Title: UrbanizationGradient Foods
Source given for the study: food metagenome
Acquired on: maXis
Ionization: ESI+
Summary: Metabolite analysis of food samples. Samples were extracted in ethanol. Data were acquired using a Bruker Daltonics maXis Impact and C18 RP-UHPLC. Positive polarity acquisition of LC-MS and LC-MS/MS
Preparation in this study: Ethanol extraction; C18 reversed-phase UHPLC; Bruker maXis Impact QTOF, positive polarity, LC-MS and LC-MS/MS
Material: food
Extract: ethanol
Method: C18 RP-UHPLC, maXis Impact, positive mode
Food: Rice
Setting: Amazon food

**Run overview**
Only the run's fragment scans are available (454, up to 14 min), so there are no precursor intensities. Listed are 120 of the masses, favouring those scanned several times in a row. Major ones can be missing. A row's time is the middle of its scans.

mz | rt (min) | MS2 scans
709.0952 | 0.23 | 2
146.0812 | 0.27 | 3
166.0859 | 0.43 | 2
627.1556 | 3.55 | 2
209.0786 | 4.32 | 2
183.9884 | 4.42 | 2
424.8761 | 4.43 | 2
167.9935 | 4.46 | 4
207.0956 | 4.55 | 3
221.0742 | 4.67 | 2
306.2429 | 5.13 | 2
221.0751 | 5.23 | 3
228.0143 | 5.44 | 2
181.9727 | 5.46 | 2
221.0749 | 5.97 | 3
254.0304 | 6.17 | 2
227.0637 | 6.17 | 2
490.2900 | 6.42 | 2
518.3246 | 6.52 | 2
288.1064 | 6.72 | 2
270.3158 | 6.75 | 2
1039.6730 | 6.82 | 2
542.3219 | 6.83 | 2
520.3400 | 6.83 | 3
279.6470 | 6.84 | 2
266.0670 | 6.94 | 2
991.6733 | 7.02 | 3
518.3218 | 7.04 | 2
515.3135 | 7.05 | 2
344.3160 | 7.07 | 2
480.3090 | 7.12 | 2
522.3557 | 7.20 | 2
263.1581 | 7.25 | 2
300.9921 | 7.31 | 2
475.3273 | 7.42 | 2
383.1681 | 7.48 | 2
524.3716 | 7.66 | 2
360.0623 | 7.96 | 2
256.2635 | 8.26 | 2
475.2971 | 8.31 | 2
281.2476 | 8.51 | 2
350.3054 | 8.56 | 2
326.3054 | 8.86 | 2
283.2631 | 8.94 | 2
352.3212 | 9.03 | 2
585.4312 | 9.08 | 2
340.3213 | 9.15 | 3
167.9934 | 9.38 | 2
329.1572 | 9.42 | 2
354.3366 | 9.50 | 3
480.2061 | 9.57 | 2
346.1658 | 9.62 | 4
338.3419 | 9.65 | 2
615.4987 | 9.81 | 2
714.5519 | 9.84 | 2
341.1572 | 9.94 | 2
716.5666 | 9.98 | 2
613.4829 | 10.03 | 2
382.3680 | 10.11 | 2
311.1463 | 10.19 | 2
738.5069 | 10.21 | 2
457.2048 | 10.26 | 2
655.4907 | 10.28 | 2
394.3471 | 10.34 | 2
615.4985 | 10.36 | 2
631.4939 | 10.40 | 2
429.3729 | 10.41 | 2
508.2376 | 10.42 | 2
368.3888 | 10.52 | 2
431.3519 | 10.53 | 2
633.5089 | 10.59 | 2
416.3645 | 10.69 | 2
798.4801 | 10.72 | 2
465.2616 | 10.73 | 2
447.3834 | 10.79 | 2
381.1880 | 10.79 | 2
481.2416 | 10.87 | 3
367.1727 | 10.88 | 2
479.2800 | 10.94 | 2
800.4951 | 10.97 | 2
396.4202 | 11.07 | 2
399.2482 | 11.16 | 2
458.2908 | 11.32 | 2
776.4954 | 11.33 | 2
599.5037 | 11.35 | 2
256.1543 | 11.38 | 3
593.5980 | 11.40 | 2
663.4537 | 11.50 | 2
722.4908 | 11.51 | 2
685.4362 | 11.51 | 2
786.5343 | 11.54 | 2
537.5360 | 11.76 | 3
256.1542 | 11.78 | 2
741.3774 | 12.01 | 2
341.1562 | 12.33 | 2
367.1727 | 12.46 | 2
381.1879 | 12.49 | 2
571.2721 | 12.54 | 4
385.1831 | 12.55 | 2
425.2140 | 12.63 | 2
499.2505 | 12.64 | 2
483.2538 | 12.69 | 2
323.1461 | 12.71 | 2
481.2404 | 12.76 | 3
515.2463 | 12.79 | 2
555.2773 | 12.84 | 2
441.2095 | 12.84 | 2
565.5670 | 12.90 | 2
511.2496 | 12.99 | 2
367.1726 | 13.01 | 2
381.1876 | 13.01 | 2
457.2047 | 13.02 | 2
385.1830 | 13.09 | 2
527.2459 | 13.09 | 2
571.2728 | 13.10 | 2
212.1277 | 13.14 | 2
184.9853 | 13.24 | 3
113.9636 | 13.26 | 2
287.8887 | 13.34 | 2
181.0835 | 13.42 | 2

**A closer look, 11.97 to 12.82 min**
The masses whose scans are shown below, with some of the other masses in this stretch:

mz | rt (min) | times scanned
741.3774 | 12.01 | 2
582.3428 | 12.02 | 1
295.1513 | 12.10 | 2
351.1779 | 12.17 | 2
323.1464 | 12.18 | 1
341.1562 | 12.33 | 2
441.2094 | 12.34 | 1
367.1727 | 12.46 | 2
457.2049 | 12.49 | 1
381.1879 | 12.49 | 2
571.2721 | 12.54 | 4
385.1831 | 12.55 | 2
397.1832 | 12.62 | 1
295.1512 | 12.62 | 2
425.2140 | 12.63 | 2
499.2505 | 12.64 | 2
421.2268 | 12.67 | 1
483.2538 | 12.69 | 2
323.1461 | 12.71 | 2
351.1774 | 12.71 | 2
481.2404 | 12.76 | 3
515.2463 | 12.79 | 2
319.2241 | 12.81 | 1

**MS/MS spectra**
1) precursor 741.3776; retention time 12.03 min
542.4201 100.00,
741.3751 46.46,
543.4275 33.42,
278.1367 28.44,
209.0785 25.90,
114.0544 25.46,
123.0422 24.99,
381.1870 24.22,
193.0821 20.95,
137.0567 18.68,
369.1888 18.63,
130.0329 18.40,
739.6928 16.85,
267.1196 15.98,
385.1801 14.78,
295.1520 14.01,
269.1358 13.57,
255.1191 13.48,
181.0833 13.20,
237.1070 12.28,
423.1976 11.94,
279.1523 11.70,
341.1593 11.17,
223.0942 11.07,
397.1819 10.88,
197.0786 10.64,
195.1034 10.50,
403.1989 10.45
By mass alone: 114.0544 C5H8NO2+. No formula scored well. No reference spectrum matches.

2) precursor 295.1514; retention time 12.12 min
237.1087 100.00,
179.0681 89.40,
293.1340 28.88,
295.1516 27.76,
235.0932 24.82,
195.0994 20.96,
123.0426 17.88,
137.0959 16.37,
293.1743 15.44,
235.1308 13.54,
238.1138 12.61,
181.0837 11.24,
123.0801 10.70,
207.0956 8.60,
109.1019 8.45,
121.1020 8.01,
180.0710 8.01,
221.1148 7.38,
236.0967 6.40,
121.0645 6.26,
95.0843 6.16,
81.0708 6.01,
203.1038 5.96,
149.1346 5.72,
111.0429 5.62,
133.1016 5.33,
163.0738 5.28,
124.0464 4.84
Tentative composition C14H24NaO5+. Estimated probability 0.80.
Chance of each structure for C14H24O5 [M+Na]+:
  1,2-bis[(4S)-2,2-dimethyl-1,3-dioxolan-4-yl]but-3-en-2-ol, C=CC(O)(CC1COC(C)(C)O1)C1COC(C)(C)O1, p=0.16
  something else, p=0.84
Fragment ions:
  295.1516 C14H24NaO5+ (precursor)
  235.1308 C12H20NaO3+
  235.0932 C11H16NaO4+
  221.1148 C11H18NaO3+
  203.1038 C11H16NaO2+
  195.0994 C9H16NaO3+
  181.0837 C8H14NaO3+
  179.0681 C8H12NaO3+
  163.0738 C8H12NaO2+
  137.0959 C9H13O+
  133.1016 C10H13+
  121.1020 C9H13+
  121.0645 C8H9O+
  109.1019 C8H13+
  81.0708 C6H9+

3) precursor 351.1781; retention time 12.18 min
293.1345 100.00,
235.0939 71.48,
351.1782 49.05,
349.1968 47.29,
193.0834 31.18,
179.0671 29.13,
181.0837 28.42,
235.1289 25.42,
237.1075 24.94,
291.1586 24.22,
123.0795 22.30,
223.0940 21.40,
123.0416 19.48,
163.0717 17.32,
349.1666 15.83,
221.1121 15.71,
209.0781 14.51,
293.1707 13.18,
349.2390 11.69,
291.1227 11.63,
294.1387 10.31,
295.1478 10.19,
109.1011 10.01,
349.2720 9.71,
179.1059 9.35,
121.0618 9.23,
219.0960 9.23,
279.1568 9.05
Ion C17H28NaO6+, likely [M+Na]+ of C17H28O6; structure open.

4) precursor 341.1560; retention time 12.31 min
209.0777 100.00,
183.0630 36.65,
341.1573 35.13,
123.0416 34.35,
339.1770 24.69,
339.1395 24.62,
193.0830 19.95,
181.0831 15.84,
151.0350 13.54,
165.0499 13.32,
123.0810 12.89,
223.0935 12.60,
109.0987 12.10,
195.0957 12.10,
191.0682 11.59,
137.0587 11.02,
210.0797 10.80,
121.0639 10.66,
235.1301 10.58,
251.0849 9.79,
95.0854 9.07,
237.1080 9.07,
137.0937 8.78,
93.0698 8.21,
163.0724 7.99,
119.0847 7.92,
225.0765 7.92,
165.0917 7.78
Tentative composition C15H26NaO7+. This ion alone may not settle the call. Estimated probability 0.70.
Fragment ions:
  341.1573 C15H26NaO7+ (precursor)
  235.1301 C12H20NaO3+
  223.0935 C10H16NaO4+
  193.0830 C9H14NaO3+
  191.0682 C9H12NaO3+
  183.0630 C7H12NaO4+
  181.0831 C8H14NaO3+
  165.0917 C10H13O2+
  163.0724 C8H12NaO2+
  137.0937 C7H14NaO+
  121.0639 C8H9O+
  119.0847 C9H11+
  95.0854 C7H11+
  93.0698 C7H9+

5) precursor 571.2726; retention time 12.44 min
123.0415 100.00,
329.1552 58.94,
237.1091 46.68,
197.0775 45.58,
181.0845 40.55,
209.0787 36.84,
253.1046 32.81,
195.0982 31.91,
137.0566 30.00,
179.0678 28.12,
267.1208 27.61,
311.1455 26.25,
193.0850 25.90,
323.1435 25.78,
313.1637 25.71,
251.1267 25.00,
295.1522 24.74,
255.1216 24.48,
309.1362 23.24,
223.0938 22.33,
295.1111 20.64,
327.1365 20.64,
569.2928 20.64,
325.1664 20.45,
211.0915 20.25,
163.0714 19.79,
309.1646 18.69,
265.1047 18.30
No formula scored well. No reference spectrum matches.

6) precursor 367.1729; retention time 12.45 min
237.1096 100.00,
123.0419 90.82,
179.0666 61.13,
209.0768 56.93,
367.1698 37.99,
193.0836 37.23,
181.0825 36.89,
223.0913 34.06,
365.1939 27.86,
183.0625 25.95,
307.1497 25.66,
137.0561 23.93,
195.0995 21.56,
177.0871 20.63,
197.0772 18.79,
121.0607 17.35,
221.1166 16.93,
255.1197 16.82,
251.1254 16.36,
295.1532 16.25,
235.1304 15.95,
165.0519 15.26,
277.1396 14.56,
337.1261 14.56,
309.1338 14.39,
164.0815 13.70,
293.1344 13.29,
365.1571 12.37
Tentative composition C17H28NaO7+. The call may need more than this one scan. Estimated probability 0.69.
Fragment ions:
  367.1698 C17H28NaO7+ (precursor)
  337.1261 C15H22NaO7+
  295.1532 C16H23O5+
  255.1197 C11H20NaO5+
  251.1254 C12H20NaO4+
  235.1304 C12H20NaO3+
  221.1166 C13H17O3+
  195.0995 C9H16NaO3+
  193.0836 C9H14NaO3+
  183.0625 C7H12NaO4+
  181.0825 C8H14NaO3+
  165.0519 C7H10NaO3+

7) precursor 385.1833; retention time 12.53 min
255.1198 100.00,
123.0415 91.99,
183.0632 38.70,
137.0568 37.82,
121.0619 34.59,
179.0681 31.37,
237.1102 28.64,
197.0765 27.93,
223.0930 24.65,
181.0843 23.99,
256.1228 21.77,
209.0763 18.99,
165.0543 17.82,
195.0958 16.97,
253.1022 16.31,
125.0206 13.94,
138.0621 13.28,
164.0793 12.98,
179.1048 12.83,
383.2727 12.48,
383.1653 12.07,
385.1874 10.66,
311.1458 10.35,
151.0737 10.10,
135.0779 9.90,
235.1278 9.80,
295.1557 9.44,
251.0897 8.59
Tentative composition C17H30NaO8+. Estimated probability 0.60.
Fragment ions:
  385.1874 C17H30NaO8+ (precursor)
  311.1458 C14H24NaO6+
  255.1198 C11H20NaO5+
  251.0897 C11H16NaO5+
  183.0632 C7H12NaO4+
  181.0843 C8H14NaO3+
  179.1048 C9H16NaO2+
  179.0681 C8H12NaO3+
  165.0543 C9H9O3+
  151.0737 C7H12NaO2+
  135.0779 C7H12NaO+
  125.0206 C4H6NaO3+
  121.0619 C6H10NaO+

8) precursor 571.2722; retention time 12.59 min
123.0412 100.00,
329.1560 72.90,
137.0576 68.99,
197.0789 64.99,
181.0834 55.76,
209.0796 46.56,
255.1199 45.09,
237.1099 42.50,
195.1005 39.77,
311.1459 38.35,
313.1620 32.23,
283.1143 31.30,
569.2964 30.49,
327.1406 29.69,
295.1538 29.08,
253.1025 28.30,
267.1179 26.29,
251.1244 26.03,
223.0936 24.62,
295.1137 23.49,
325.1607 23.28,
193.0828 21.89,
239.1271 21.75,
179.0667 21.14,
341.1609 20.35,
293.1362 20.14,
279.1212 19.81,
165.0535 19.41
No formula scored well. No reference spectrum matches.

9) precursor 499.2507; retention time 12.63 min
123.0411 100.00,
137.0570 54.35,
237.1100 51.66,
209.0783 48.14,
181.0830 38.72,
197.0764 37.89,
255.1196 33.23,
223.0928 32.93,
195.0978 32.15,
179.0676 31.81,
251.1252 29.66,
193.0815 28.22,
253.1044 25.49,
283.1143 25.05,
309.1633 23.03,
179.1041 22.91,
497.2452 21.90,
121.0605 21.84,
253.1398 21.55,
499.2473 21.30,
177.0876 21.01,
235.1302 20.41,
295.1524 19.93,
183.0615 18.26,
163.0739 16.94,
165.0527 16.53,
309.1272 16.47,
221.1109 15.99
No formula scored well. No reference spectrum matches.

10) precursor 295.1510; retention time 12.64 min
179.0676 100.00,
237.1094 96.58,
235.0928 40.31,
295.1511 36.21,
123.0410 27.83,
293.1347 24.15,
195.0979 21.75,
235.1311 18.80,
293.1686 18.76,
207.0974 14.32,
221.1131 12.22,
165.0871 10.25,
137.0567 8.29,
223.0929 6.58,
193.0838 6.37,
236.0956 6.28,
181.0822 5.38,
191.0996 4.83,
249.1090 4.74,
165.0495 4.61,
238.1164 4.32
Tentative composition C14H24NaO5+. Estimated probability 0.80.
Chance of each structure for C14H24O5 [M+Na]+:
  1,2-bis[(4S)-2,2-dimethyl-1,3-dioxolan-4-yl]but-3-en-2-ol, C=CC(O)(CC1COC(C)(C)O1)C1COC(C)(C)O1, p=0.16
  something else, p=0.84
Fragment ions:
  295.1511 C14H24NaO5+ (precursor)
  249.1090 C12H18NaO4+
  235.1311 C12H20NaO3+
  193.0838 C9H14NaO3+
  179.0676 C8H12NaO3+

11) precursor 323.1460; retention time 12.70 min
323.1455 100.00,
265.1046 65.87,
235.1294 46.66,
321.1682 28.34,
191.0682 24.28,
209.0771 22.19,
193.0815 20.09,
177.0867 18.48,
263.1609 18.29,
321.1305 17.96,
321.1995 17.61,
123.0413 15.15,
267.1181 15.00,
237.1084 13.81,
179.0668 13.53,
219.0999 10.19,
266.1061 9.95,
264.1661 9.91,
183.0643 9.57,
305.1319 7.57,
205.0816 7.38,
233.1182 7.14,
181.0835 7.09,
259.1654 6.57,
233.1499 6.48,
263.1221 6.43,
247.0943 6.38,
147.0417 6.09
Composition C15H24NaO6+; not identified further. This scan alone may not settle the call.

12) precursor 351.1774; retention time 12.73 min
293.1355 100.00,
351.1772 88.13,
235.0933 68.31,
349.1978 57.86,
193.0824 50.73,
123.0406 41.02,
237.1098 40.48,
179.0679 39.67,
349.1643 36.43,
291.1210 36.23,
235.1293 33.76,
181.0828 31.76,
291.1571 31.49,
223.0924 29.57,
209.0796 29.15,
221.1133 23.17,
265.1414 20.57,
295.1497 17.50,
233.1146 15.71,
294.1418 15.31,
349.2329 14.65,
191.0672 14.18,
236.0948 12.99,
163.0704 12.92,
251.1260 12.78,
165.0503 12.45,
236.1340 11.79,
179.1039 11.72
Ion C17H28NaO6+, likely [M+Na]+ of C17H28O6; structure open. Estimated probability 0.82.
Fragment ions:
  351.1772 C17H28NaO6+ (precursor)
  293.1355 C14H22NaO5+
  291.1571 C15H24NaO4+
  291.1210 C14H20NaO5+
  265.1414 C13H22NaO4+
  251.1260 C12H20NaO4+
  235.0933 C11H16NaO4+
  233.1146 C12H18NaO3+
  191.0672 C9H12NaO3+
  181.0828 C8H14NaO3+
  179.1039 C9H16NaO2+
  179.0679 C8H12NaO3+

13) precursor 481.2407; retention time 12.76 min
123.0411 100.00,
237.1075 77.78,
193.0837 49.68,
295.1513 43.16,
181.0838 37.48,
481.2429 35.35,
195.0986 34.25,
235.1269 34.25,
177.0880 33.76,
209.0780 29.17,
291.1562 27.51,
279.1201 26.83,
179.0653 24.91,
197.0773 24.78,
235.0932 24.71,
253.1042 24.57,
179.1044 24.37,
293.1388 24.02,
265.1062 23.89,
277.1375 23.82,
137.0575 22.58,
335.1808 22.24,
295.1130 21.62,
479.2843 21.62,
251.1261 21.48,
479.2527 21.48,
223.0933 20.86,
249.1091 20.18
Ion C23H38NaO9+, likely [M+Na]+ of C23H38O9; structure open. This scan alone may not settle the call. Estimated probability 0.74.
Fragment ions:
  481.2429 C23H38NaO9+ (precursor)
  295.1513 C14H24NaO5+
  293.1388 C16H21O5+
  291.1562 C15H24NaO4+
  279.1201 C13H20NaO5+
  265.1062 C14H17O5+
  253.1042 C11H18NaO5+
  251.1261 C12H20NaO4+
  249.1091 C12H18NaO4+
  235.0932 C11H16NaO4+
  223.0933 C10H16NaO4+
  195.0986 C9H16NaO3+
  193.0837 C9H14NaO3+
  181.0838 C8H14NaO3+
  179.1044 C9H16NaO2+
  177.0880 C9H14NaO2+

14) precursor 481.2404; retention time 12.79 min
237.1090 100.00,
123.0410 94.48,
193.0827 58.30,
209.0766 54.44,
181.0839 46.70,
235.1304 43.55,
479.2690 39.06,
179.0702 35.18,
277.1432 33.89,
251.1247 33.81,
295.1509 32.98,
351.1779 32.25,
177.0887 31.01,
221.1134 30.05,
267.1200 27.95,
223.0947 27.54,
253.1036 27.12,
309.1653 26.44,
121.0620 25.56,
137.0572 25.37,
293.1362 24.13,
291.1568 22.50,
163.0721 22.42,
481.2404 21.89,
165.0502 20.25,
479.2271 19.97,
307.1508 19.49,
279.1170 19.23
Tentative composition C23H38NaO9+. This scan alone may not settle the call. Estimated probability 0.73.
Fragment ions:
  481.2404 C23H38NaO9+ (precursor)
  351.1779 C17H28NaO6+
  307.1508 C15H24NaO5+
  295.1509 C14H24NaO5+
  293.1362 C14H22NaO5+
  291.1568 C15H24NaO4+
  277.1432 C16H21O4+
  267.1200 C12H20NaO5+
  253.1036 C11H18NaO5+
  251.1247 C12H20NaO4+
  235.1304 C12H20NaO3+
  223.0947 C10H16NaO4+
  193.0827 C9H14NaO3+
  181.0839 C8H14NaO3+
  179.0702 C10H11O3+
  177.0887 C9H14NaO2+
  163.0721 C8H12NaO2+
  121.0620 C6H10NaO+

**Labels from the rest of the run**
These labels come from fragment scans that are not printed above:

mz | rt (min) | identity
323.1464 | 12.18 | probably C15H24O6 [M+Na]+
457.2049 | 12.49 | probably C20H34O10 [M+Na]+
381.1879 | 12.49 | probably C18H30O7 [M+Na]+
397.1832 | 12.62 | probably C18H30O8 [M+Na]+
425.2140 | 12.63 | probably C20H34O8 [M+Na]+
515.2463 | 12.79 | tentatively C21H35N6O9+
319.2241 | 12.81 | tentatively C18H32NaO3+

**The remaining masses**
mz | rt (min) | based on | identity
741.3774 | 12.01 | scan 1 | unknown
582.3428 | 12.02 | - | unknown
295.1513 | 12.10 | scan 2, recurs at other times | tentatively C14H24NaO5+ (perhaps background, or a peak's tail)
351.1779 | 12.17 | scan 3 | probably C17H28O6 [M+Na]+
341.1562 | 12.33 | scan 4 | tentatively C15H26NaO7+
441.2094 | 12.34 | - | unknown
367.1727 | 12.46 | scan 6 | tentatively C17H28NaO7+
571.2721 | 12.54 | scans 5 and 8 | unknown
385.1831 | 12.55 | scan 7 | tentatively C17H30NaO8+
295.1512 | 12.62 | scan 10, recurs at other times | tentatively C14H24NaO5+ (perhaps background, or a peak's tail)
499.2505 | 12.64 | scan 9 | unknown
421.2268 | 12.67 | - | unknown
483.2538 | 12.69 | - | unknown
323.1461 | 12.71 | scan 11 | probably C15H24NaO6+
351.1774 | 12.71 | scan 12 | probably C17H28O6 [M+Na]+
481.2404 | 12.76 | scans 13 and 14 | probably C23H38O9 [M+Na]+